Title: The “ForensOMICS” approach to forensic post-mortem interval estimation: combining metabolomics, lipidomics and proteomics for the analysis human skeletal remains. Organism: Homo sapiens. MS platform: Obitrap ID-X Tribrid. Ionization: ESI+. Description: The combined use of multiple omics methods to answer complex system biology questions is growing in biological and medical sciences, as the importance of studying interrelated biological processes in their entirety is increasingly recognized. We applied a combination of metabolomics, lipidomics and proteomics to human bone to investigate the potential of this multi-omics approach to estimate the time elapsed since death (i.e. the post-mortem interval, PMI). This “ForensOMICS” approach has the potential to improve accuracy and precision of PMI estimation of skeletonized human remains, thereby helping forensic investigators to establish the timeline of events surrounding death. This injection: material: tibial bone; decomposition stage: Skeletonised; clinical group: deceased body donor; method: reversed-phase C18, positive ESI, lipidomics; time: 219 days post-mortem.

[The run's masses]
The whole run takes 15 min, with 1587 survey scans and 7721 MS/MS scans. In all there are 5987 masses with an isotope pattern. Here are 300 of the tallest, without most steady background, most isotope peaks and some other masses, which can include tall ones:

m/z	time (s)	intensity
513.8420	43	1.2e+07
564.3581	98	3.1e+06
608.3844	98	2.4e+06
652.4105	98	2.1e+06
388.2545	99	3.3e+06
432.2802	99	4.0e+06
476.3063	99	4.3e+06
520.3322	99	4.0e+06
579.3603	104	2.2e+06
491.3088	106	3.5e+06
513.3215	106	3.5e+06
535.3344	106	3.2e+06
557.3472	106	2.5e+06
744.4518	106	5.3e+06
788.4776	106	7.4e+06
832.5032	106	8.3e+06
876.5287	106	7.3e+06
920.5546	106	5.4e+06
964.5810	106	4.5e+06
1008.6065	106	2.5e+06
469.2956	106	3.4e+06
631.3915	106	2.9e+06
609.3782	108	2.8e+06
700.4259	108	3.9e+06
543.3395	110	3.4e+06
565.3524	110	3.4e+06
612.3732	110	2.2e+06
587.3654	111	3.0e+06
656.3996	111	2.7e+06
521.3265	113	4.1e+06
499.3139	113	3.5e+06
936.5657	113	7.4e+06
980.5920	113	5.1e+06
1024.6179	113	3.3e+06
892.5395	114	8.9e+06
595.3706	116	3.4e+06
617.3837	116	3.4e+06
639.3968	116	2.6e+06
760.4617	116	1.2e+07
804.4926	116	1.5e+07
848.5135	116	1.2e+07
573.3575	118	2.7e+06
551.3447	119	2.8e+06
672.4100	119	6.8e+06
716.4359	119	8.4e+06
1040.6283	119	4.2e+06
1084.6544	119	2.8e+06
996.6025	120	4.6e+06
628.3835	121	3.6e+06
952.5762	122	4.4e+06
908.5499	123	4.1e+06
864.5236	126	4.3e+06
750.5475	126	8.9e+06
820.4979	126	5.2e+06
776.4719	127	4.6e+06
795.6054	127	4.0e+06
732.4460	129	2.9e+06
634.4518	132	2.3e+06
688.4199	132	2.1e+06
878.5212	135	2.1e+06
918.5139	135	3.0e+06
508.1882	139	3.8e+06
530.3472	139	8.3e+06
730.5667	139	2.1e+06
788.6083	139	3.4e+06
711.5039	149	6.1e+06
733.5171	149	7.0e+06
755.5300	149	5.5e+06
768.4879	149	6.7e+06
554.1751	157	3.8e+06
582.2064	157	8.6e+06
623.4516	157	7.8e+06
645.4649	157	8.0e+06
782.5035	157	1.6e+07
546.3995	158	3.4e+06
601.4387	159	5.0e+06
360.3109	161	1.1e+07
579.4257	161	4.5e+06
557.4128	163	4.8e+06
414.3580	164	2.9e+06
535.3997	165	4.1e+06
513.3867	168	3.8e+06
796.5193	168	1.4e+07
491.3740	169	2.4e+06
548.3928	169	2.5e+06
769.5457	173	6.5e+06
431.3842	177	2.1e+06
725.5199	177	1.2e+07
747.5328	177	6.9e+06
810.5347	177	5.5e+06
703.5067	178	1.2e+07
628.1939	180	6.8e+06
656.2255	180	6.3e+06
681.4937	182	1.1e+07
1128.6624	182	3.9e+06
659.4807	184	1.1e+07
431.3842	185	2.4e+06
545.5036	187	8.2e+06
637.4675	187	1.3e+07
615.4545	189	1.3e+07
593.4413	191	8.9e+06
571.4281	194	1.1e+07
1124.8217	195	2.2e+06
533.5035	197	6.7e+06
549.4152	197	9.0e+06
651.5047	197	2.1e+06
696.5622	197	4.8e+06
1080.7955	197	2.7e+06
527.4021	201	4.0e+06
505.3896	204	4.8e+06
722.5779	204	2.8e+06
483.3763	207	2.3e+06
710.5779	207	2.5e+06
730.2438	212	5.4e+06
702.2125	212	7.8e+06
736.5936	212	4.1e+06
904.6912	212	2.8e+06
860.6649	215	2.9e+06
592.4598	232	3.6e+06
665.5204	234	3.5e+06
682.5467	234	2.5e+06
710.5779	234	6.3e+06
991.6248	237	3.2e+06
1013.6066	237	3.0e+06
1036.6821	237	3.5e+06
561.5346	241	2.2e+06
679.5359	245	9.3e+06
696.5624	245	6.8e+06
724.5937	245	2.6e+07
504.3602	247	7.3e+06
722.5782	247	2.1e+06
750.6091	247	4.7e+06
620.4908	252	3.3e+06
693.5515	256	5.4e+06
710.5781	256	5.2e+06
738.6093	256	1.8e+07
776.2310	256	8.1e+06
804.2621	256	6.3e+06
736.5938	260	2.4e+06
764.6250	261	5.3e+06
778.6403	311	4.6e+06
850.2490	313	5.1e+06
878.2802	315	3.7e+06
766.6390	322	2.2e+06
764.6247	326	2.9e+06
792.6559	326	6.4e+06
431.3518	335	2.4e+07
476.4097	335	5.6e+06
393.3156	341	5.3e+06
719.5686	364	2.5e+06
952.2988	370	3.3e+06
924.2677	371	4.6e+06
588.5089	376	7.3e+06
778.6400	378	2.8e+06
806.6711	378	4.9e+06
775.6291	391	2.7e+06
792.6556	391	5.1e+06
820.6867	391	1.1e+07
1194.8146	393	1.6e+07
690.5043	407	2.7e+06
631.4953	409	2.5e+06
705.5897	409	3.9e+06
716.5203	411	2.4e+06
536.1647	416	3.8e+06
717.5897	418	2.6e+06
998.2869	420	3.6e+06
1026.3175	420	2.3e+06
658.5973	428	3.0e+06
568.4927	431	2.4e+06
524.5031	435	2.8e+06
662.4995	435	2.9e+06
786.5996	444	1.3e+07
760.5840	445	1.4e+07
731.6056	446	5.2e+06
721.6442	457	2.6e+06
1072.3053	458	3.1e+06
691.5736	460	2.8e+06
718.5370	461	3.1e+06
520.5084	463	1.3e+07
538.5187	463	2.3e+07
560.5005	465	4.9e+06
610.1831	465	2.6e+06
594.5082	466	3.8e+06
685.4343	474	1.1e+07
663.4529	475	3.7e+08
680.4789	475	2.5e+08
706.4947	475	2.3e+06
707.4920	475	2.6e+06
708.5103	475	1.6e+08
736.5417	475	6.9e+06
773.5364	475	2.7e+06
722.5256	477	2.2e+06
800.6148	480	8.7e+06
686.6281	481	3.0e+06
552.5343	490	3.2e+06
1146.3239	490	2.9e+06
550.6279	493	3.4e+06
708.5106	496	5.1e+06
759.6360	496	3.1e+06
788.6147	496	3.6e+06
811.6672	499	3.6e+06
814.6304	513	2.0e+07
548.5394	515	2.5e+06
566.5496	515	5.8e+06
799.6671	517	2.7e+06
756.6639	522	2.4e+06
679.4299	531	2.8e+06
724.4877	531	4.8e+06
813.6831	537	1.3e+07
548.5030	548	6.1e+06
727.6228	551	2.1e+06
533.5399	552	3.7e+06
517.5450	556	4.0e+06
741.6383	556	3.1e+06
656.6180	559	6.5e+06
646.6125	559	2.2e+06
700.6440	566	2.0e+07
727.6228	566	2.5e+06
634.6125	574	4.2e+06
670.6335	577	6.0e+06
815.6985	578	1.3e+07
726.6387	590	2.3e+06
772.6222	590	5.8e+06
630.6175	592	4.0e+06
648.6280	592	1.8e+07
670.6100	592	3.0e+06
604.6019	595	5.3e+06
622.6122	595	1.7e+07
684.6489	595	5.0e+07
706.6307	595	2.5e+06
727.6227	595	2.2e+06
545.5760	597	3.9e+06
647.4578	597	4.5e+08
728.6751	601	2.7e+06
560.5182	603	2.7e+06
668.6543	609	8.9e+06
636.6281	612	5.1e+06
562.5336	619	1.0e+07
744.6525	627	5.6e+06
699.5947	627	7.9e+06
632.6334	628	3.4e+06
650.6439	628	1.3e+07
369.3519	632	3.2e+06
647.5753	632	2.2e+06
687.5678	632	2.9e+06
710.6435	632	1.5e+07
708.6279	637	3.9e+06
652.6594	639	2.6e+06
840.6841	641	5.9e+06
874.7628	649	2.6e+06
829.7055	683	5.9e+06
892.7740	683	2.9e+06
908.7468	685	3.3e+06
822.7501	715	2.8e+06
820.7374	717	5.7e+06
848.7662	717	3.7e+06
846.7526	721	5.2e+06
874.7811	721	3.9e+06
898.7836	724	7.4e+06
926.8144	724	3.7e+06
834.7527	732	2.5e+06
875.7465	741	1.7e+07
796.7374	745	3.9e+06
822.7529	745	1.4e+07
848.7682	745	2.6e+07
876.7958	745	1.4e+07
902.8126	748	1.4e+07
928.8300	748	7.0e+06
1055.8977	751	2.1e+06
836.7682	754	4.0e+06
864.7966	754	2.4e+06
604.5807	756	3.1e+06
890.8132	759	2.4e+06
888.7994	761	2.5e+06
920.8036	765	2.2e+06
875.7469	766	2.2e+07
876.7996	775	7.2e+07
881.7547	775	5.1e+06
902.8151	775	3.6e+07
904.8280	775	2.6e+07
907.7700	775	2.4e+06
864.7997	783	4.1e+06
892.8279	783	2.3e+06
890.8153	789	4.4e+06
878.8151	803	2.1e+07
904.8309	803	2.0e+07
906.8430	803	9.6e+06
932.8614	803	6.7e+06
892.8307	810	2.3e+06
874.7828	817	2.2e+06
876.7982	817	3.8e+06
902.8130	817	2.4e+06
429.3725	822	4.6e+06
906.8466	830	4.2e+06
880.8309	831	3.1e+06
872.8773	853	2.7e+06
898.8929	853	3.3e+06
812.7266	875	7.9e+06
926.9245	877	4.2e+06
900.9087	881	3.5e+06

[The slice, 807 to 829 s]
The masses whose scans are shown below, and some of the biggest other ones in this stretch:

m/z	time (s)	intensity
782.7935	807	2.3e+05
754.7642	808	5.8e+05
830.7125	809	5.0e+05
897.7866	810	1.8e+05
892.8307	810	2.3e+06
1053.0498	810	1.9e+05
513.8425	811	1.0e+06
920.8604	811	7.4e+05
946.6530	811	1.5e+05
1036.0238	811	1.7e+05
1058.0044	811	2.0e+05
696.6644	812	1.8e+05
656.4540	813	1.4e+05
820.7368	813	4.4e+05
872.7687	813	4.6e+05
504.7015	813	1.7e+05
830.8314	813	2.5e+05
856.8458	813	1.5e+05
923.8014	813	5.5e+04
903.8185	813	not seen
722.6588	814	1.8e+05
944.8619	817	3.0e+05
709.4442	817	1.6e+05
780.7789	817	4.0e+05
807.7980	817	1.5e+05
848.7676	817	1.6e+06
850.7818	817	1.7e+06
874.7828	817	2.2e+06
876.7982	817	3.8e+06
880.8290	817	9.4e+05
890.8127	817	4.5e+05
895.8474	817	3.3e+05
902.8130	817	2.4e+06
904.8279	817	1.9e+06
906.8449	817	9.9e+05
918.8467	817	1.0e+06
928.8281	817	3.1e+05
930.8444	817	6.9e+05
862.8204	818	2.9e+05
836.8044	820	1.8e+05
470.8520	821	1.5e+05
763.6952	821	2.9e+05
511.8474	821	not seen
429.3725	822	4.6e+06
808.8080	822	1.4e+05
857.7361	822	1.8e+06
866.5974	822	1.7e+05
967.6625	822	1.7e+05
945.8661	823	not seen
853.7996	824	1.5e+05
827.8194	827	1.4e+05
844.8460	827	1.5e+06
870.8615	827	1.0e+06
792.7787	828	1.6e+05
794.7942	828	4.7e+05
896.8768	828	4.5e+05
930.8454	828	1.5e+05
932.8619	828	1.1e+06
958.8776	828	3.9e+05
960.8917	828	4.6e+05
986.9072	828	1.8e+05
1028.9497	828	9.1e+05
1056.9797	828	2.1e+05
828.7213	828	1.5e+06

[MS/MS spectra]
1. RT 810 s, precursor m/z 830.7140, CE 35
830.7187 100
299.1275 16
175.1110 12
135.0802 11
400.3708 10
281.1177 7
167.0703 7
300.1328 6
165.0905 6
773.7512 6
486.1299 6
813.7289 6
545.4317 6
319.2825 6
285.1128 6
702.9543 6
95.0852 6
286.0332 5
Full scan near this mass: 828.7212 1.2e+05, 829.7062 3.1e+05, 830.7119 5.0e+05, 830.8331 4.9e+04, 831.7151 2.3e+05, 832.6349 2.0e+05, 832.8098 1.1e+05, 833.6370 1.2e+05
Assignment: By mass alone: 167.0703 C9H11O3+, 135.0802 C9H11O+, 95.0852 C7H11+.

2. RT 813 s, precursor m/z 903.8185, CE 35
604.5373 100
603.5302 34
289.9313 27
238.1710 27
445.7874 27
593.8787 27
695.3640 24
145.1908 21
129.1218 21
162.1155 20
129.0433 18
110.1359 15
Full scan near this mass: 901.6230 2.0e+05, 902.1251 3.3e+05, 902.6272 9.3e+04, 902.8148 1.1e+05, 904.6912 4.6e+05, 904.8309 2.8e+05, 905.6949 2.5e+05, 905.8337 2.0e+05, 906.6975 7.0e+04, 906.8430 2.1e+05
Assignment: Best ion formula, uncertain: C57H108NO6+. The selected precursor is its M+1 isotope peak.

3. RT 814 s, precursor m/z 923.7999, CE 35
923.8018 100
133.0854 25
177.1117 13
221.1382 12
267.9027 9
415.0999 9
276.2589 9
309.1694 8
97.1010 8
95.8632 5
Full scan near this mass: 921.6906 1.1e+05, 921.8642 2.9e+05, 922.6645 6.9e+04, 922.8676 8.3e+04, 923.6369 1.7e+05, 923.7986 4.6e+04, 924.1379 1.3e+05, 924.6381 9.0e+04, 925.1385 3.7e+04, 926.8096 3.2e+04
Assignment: Best ion formula, uncertain: C58H108NaO6+. The spectrum may be mixed.
Annotated peaks: 97.1010: C7H13+; 309.1694: C17H25O5+; 923.8018: C58H108NaO6+ (precursor)

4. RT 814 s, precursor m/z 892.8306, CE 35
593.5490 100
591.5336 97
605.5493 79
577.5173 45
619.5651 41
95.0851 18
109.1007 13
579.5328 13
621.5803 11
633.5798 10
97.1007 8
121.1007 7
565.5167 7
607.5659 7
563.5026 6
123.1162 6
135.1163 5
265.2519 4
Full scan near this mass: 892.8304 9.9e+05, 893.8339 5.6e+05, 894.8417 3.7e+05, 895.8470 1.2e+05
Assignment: [M+NH4]+ of TG 53:1, C56H106O6 (rule-based lipid annotation). Only the total of carbons and double bonds is known.
Annotated peaks: 95.0851: C7H11+; 97.1007: C7H13+; 109.1007: C8H13+; 121.1007: C9H13+; 123.1162: C9H15+; 135.1163: C10H15+; 265.2519: C18H33O+; 563.5026: C36H67O4+; 565.5167: C36H69O4+; 577.5173: C37H69O4+; 579.5328: C37H71O4+; 591.5336: C38H71O4+; 593.5490: C38H73O4+; 605.5493: C39H73O4+; 607.5659: C39H75O4+; 619.5651: C40H75O4+; 621.5803: C40H77O4+; 633.5798: C41H77O4+

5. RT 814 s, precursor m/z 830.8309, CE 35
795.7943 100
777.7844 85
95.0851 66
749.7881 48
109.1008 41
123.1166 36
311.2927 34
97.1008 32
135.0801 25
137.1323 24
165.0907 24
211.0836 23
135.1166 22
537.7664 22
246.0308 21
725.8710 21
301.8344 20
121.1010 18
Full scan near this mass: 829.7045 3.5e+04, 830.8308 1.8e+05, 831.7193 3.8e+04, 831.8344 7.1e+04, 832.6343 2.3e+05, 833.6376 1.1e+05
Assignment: Best ion formula, uncertain: C55H108NO3+. (p = 0.51).
Annotated peaks: 95.0851: C7H11+; 97.1008: C7H13+; 109.1008: C8H13+; 121.1010: C9H13+; 123.1166: C9H15+; 135.0801: C9H11O+; 135.1166: C10H15+; 137.1323: C10H17+; 165.0907: C10H13O2+; 311.2927: C20H39O2+; 749.7881: C54H101+; 777.7844: C55H101O+ (loss of 2 H2O + NH3); 795.7943: C55H103O2+ (loss of H2O + NH3)

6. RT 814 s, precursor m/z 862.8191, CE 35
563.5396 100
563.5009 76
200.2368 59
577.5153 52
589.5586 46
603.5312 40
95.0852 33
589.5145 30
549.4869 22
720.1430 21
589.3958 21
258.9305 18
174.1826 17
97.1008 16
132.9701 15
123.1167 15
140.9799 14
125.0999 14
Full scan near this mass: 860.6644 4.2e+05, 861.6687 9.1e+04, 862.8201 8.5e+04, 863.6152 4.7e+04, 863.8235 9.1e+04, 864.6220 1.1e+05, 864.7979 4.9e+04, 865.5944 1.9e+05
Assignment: Composition C55H108NO5+; not identified further. (p = 0.91).
Annotated peaks: 95.0852: C7H11+; 97.1008: C7H13+; 123.1167: C9H15+; 200.2368: C13H30N+; 549.4869: C35H65O4+; 563.5009: C36H67O4+; 563.5396: C37H71O3+; 577.5153: C37H69O4+

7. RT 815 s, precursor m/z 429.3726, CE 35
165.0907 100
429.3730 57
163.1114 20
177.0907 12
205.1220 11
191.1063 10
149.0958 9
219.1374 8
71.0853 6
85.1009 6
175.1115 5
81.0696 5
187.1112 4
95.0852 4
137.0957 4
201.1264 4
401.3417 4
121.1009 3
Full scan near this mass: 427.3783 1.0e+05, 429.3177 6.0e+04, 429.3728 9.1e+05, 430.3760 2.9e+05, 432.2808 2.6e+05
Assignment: Composition C29H49O2+; not identified further. (p = 0.98).
Annotated peaks: 71.0853: C5H11+; 81.0696: C6H9+; 85.1009: C6H13+; 95.0852: C7H11+; 137.0957: C9H13O+; 149.0958: C10H13O+; 163.1114: C11H15O+; 165.0907: C10H13O2+; 175.1115: C12H15O+; 177.0907: C11H13O2+; 187.1112: C13H15O+; 191.1063: C12H15O2+; 201.1264: C14H17O+; 205.1220: C13H17O2+; 219.1374: C14H19O2+; 429.3730: C29H49O2+ (precursor)

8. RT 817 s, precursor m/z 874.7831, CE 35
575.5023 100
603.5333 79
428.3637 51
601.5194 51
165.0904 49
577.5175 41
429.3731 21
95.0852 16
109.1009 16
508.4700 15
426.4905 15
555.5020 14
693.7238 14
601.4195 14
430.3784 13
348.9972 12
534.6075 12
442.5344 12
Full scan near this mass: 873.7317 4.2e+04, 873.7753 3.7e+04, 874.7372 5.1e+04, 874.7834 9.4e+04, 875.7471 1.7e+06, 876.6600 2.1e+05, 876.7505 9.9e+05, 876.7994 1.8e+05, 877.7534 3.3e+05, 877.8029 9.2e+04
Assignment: Level 3: TG 52:3 | C55H100O6 | [M+NH4]+. Sum composition; the individual chains are not resolved.
Annotated peaks: 95.0852: C7H11+; 109.1009: C8H13+; 165.0904: C10H13O2+; 428.3637: C29H48O2+•; 429.3731: C29H49O2+; 430.3784: C29H50O2+•; 508.4700: C32H62NO3+; 575.5023: C37H67O4+; 577.5175: C37H69O4+; 601.5194: C39H69O4+; 603.5333: C39H71O4+; 693.7238: C50H93+ (loss of C5H11NO6)

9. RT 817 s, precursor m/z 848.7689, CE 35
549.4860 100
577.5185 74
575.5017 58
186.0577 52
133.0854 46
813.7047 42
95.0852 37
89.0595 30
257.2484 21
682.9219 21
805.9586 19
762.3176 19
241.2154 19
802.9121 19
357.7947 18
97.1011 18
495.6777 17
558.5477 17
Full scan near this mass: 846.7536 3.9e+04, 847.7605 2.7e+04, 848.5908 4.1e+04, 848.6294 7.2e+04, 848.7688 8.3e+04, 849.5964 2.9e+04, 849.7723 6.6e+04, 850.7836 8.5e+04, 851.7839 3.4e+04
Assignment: Best ion formula, uncertain: C53H102NO6+.
Annotated peaks: 95.0852: C7H11+; 97.1011: C7H13+; 241.2154: C15H29O2+; 549.4860: C35H65O4+; 575.5017: C37H67O4+; 577.5185: C37H69O4+

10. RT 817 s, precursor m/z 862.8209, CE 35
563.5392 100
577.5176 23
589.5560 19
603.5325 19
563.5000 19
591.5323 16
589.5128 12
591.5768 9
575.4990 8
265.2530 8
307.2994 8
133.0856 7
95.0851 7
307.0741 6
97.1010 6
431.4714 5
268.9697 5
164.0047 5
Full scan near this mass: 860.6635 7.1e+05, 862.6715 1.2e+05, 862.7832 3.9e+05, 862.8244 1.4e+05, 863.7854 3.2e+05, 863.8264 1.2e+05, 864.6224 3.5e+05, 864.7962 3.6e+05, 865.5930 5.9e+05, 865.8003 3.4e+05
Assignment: Best ion formula, uncertain: C55H108NO5+.
Annotated peaks: 95.0851: C7H11+; 97.1010: C7H13+; 307.2994: C21H39O+; 563.5000: C36H67O4+; 563.5392: C37H71O3+; 577.5176: C37H69O4+; 589.5560: C39H73O3+; 591.5323: C38H71O4+

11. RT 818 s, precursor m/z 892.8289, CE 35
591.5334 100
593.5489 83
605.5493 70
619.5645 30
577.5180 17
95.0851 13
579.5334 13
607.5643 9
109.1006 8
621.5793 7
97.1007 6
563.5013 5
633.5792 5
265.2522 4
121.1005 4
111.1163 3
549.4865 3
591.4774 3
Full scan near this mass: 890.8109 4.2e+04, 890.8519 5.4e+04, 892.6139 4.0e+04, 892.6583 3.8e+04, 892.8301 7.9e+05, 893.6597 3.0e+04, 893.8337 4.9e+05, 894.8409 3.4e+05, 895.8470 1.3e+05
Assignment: Level 3: TG 53:1 | C56H106O6 | [M+NH4]+. Only the total of carbons and double bonds is known.
Annotated peaks: 95.0851: C7H11+; 97.1007: C7H13+; 109.1006: C8H13+; 121.1005: C9H13+; 265.2522: C18H33O+; 563.5013: C36H67O4+; 577.5180: C37H69O4+; 579.5334: C37H71O4+; 591.5334: C38H71O4+; 593.5489: C38H73O4+; 605.5493: C39H73O4+; 607.5643: C39H75O4+; 619.5645: C40H75O4+; 621.5793: C40H77O4+; 633.5792: C41H77O4+

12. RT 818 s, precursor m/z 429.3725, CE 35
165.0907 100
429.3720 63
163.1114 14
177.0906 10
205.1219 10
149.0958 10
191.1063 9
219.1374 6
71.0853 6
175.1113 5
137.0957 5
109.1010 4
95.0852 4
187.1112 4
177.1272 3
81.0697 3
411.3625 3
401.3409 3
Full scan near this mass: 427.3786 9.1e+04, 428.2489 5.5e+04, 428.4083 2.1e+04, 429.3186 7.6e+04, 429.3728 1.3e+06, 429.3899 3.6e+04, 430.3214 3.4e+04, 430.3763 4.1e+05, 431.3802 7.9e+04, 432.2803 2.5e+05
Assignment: Composition C29H49O2+; not identified further. (p = 0.98).
Annotated peaks: 71.0853: C5H11+; 109.1010: C8H13+; 137.0957: C9H13O+; 149.0958: C10H13O+; 163.1114: C11H15O+; 165.0907: C10H13O2+; 175.1113: C12H15O+; 177.0906: C11H13O2+; 191.1063: C12H15O2+; 205.1219: C13H17O2+; 219.1374: C14H19O2+; 429.3720: C29H49O2+ (precursor)

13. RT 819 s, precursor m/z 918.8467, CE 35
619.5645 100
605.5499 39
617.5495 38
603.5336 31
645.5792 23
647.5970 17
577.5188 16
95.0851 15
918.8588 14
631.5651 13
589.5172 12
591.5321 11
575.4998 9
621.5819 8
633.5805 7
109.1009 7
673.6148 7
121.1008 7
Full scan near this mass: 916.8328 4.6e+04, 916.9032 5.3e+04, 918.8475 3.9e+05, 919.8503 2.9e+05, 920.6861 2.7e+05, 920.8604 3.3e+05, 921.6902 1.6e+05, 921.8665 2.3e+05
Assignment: [M+NH4]+ of TG 55:2, C58H108O6 (rule-based lipid annotation). Sum composition; the individual chains are not resolved.
Annotated peaks: 95.0851: C7H11+; 109.1009: C8H13+; 121.1008: C9H13+; 575.4998: C37H67O4+; 577.5188: C37H69O4+; 589.5172: C38H69O4+; 591.5321: C38H71O4+; 603.5336: C39H71O4+; 605.5499: C39H73O4+; 617.5495: C40H73O4+; 619.5645: C40H75O4+; 621.5819: C40H77O4+; 631.5651: C41H75O4+; 633.5805: C41H77O4+; 645.5792: C42H77O4+; 647.5970: C42H79O4+

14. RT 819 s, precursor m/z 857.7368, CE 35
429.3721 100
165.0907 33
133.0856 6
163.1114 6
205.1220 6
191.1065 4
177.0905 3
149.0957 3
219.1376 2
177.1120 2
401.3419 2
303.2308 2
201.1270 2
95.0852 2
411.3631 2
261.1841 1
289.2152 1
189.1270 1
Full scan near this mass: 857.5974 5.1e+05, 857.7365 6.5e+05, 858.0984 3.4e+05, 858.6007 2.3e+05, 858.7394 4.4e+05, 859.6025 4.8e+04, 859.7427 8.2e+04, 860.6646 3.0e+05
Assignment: Composition C58H97O4+; not identified further. (p = 0.96). Likely class: Prenol lipids. Another ion of the same compound would help confirm this.
Annotated peaks: 163.1114: C11H15O+; 165.0907: C10H13O2+; 205.1220: C13H17O2+; 429.3721: C29H49O2+

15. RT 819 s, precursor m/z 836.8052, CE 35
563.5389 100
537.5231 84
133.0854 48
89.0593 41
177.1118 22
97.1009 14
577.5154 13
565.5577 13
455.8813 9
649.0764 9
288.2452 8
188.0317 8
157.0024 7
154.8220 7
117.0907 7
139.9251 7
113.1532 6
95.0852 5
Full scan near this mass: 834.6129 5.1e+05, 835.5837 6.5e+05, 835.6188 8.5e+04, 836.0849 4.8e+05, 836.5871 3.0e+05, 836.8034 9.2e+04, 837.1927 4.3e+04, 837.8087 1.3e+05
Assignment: By mass alone: 117.0907 C6H13O2+, 97.1009 C7H13+, 95.0852 C7H11+, 89.0593 C4H9O2+. The spectrum may be mixed.

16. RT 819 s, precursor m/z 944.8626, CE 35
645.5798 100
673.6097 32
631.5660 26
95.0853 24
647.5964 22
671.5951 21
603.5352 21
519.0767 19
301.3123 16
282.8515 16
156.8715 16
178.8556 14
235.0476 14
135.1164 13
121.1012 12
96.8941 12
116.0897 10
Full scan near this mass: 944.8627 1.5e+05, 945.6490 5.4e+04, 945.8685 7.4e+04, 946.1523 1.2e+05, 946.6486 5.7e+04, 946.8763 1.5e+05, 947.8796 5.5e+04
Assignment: triacylglycerol; TG 57:3; C60H110O6; [M+NH4]+.
Annotated peaks: 95.0853: C7H11+; 121.1012: C9H13+; 135.1164: C10H15+; 603.5352: C39H71O4+; 631.5660: C41H75O4+; 645.5798: C42H77O4+; 647.5964: C42H79O4+; 671.5951: C44H79O4+; 673.6097: C44H81O4+

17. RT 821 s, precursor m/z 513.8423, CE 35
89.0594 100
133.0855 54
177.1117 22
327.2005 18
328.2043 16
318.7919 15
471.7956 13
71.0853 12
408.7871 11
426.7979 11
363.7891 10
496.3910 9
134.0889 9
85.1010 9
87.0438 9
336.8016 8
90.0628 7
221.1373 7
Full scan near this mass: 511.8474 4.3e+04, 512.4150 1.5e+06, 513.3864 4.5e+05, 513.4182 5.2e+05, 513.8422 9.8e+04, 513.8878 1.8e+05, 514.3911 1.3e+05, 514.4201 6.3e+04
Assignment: By mass alone: 89.0594 C4H9O2+, 87.0438 C4H7O2+, 85.1010 C6H13+, 71.0853 C5H11+. The spectrum may be mixed.

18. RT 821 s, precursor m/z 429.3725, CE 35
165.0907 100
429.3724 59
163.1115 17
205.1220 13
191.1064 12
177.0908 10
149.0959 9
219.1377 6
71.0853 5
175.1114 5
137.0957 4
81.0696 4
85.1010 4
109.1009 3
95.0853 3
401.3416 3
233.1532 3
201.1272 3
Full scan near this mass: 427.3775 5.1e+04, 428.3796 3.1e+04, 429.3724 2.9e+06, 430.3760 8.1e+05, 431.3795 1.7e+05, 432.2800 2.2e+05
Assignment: Composition C29H49O2+; not identified further. (p = 0.99).
Annotated peaks: 71.0853: C5H11+; 137.0957: C9H13O+; 149.0959: C10H13O+; 163.1115: C11H15O+; 165.0907: C10H13O2+; 175.1114: C12H15O+; 177.0908: C11H13O2+; 191.1064: C12H15O2+; 205.1220: C13H17O2+; 219.1377: C14H19O2+; 429.3724: C29H49O2+ (precursor)

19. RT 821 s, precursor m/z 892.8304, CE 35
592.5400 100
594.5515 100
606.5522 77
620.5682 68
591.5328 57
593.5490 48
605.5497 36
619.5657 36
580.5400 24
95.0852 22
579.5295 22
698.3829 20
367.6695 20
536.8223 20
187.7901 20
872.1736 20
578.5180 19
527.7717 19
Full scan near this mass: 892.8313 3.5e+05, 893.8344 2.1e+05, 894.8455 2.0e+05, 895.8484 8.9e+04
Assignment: triacylglycerol; TG 53:1; C56H106O6; [M+NH4]+. Only the total of carbons and double bonds is known.
Annotated peaks: 95.0852: C7H11+; 591.5328: C38H71O4+; 593.5490: C38H73O4+; 605.5497: C39H73O4+; 619.5657: C40H75O4+

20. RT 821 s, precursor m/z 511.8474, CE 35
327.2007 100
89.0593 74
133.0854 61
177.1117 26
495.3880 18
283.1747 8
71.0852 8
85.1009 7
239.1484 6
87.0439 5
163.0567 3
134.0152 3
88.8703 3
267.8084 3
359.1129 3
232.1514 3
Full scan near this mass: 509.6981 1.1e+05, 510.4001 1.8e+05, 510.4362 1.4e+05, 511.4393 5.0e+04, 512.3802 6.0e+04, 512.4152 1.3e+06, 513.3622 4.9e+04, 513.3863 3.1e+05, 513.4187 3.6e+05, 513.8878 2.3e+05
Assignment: By mass alone: 89.0593 C4H9O2+, 85.1009 C6H13+, 71.0852 C5H11+.

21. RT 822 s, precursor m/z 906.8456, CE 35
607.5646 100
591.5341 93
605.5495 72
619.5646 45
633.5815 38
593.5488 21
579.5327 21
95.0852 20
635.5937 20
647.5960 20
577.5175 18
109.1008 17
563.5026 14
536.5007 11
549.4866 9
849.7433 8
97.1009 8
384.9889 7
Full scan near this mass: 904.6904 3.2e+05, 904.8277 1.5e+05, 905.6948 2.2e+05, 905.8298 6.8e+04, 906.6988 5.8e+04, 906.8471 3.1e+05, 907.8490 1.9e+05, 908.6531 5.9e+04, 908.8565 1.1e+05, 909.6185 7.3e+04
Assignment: triacylglycerol; TG 54:1; C57H108O6; [M+NH4]+. Sum composition; the individual chains are not resolved.
Annotated peaks: 95.0852: C7H11+; 97.1009: C7H13+; 109.1008: C8H13+; 536.5007: C34H66NO3+; 549.4866: C35H65O4+; 563.5026: C36H67O4+; 577.5175: C37H69O4+; 579.5327: C37H71O4+; 591.5341: C38H71O4+; 593.5488: C38H73O4+; 605.5495: C39H73O4+; 607.5646: C39H75O4+; 619.5646: C40H75O4+; 633.5815: C41H77O4+; 635.5937: C41H79O4+; 647.5960: C42H79O4+

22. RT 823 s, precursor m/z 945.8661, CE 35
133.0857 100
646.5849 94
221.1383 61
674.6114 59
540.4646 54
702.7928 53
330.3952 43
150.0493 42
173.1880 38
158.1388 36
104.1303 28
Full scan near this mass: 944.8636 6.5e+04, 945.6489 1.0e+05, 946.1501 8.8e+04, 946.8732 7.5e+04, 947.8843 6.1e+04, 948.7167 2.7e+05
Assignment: Best ion formula, uncertain: C60H114NO6+.

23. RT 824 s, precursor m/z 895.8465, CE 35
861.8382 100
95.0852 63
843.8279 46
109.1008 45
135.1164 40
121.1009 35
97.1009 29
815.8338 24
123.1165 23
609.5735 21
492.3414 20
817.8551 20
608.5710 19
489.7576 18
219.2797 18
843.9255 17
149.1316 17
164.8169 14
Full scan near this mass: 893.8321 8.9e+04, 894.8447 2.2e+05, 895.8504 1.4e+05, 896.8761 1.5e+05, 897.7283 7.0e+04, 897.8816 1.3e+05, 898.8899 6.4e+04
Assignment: Best ion formula, uncertain: C56H112NO6+. The selected precursor is its M+1 isotope peak.

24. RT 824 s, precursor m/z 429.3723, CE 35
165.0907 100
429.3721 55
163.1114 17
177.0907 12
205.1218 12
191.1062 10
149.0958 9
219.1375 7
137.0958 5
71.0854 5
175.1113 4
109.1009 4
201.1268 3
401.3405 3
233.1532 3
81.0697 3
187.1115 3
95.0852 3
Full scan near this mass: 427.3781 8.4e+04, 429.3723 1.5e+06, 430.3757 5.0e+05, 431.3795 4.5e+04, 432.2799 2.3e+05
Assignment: Composition C29H49O2+; not identified further. Possibly formed in the source. (p = 0.98).
Annotated peaks: 71.0854: C5H11+; 137.0958: C9H13O+; 149.0958: C10H13O+; 163.1114: C11H15O+; 165.0907: C10H13O2+; 175.1113: C12H15O+; 177.0907: C11H13O2+; 191.1062: C12H15O2+; 205.1218: C13H17O2+; 219.1375: C14H19O2+; 429.3721: C29H49O2+ (precursor)

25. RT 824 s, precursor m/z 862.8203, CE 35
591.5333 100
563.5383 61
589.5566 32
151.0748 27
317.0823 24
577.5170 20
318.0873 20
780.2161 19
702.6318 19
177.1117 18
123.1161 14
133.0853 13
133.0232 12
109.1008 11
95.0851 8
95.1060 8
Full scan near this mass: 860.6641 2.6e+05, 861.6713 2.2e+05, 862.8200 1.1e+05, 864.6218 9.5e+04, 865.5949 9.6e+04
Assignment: C55H108NO5+; most likely C55H104O5 as [M+NH4]+. No structure assigned. (p = 1.00). Likely class: Glycerolipids.
Annotated peaks: 95.0851: C7H11+; 109.1008: C8H13+; 123.1161: C9H15+; 151.0748: C9H11O2+; 563.5383: C37H71O3+; 577.5170: C37H69O4+; 591.5333: C38H71O4+

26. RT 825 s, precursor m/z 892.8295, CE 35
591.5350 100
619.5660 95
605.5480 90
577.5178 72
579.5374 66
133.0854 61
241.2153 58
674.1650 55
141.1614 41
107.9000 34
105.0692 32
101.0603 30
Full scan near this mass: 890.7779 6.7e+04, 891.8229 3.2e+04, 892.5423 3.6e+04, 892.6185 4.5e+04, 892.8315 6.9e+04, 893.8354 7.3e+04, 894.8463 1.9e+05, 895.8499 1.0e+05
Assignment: Best ion formula, uncertain: C56H110NO6+.
Annotated peaks: 101.0603: C5H9O2+; 105.0692: C8H9+; 241.2153: C15H29O2+; 577.5178: C37H69O4+; 591.5350: C38H71O4+; 605.5480: C39H73O4+; 619.5660: C40H75O4+

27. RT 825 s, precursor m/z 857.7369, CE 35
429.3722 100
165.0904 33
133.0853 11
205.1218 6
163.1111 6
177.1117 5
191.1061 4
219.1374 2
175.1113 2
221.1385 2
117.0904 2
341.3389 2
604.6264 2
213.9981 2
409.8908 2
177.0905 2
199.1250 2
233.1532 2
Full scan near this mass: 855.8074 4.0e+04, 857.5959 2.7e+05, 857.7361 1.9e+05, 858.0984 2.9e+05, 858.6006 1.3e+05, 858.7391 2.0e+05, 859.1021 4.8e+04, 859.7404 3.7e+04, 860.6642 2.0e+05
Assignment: Composition C58H97O4+; not identified further. Another ion of the same compound would help confirm this. (p = 0.91).
Annotated peaks: 163.1111: C11H15O+; 165.0904: C10H13O2+; 191.1061: C12H15O2+; 205.1218: C13H17O2+; 429.3722: C29H49O2+

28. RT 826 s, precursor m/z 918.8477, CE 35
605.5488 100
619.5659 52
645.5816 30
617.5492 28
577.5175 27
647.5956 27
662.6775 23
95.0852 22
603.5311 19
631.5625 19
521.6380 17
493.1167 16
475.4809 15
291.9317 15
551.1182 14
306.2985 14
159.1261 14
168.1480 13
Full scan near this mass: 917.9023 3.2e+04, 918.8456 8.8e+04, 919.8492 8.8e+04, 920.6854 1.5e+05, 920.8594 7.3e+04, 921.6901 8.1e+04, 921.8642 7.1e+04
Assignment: Composition C58H112NO6+; not identified further. (p = 1.00).
Annotated peaks: 95.0852: C7H11+; 577.5175: C37H69O4+; 603.5311: C39H71O4+; 605.5488: C39H73O4+; 617.5492: C40H73O4+; 619.5659: C40H75O4+; 631.5625: C41H75O4+; 645.5816: C42H77O4+; 647.5956: C42H79O4+; 662.6775: C44H88NO2+

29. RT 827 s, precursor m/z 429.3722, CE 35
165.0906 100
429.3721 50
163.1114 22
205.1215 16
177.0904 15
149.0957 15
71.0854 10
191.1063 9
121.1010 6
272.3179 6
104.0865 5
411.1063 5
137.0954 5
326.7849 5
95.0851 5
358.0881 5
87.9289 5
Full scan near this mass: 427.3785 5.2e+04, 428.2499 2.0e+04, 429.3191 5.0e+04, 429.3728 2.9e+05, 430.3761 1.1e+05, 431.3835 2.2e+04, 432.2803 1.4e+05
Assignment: Composition C29H49O2+; not identified further. Possibly formed in the source. (p = 0.98).
Annotated peaks: 71.0854: C5H11+; 95.0851: C7H11+; 121.1010: C9H13+; 137.0954: C9H13O+; 149.0957: C10H13O+; 163.1114: C11H15O+; 165.0906: C10H13O2+; 177.0904: C11H13O2+; 191.1063: C12H15O2+; 205.1215: C13H17O2+; 429.3721: C29H49O2+ (precursor)

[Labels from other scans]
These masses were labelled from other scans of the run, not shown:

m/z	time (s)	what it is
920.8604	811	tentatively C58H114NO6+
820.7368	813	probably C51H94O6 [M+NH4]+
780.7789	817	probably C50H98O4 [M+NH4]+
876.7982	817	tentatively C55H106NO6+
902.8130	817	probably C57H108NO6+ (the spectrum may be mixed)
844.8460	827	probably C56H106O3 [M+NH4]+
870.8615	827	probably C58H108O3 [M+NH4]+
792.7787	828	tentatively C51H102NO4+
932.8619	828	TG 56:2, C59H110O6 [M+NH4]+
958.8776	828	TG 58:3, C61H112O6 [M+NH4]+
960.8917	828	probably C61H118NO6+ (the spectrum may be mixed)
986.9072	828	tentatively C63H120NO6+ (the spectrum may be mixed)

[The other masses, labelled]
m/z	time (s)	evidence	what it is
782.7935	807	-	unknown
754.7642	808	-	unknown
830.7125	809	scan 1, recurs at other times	unknown (perhaps background, or a peak's tail)
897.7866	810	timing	probably [M+Na]+ of the molecule that gives 892.8307 (TG 53:1)
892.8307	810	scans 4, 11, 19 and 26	TG 53:1, C56H106O6 [M+NH4]+
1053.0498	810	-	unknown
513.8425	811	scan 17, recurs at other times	unknown (perhaps background, or a peak's tail)
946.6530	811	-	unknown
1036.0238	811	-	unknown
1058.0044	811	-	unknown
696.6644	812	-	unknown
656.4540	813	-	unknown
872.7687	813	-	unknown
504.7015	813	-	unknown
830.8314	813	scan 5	tentatively C55H108NO3+
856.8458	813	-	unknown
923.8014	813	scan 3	tentatively C58H108NaO6+ (the spectrum may be mixed)
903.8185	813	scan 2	perhaps an isotope peak of C57H108NO6+ (not in the survey scan, so doubtful)
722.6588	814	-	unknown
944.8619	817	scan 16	TG 57:3, C60H110O6 [M+NH4]+
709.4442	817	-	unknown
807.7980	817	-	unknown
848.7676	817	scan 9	tentatively C53H102NO6+
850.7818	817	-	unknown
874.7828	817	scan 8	TG 52:3, C55H100O6 [M+NH4]+
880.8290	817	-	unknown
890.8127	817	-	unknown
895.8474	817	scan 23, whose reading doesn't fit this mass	unknown
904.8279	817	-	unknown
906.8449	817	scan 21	TG 54:1, C57H108O6 [M+NH4]+
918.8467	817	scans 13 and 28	TG 55:2, C58H108O6 [M+NH4]+
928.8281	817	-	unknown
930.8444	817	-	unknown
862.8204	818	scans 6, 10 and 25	probably C55H104O5 [M+NH4]+
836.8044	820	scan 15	unknown
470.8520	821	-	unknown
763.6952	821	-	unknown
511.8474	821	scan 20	unknown
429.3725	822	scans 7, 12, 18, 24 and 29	C29H49O2+
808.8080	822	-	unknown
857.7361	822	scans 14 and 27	probably C58H97O4+
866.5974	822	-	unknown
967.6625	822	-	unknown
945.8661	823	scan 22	perhaps an isotope peak of C60H114NO6+ (not in the survey scan, so doubtful)
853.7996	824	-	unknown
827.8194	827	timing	probably [M+H]+ of the molecule that gives 844.8460 (C56H106O3)
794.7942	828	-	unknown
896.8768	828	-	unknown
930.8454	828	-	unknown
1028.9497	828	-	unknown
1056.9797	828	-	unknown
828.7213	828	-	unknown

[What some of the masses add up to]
- At 810 s, 2 masses probably come from one molecule, TG 53:1 (C56H106O6): 892.8307 [M+NH4]+ and 897.7866 [M+Na]+.
- At 827 s, 2 masses probably come from one molecule, C56H106O3: 844.8460 [M+NH4]+ and 827.8194 [M+H]+.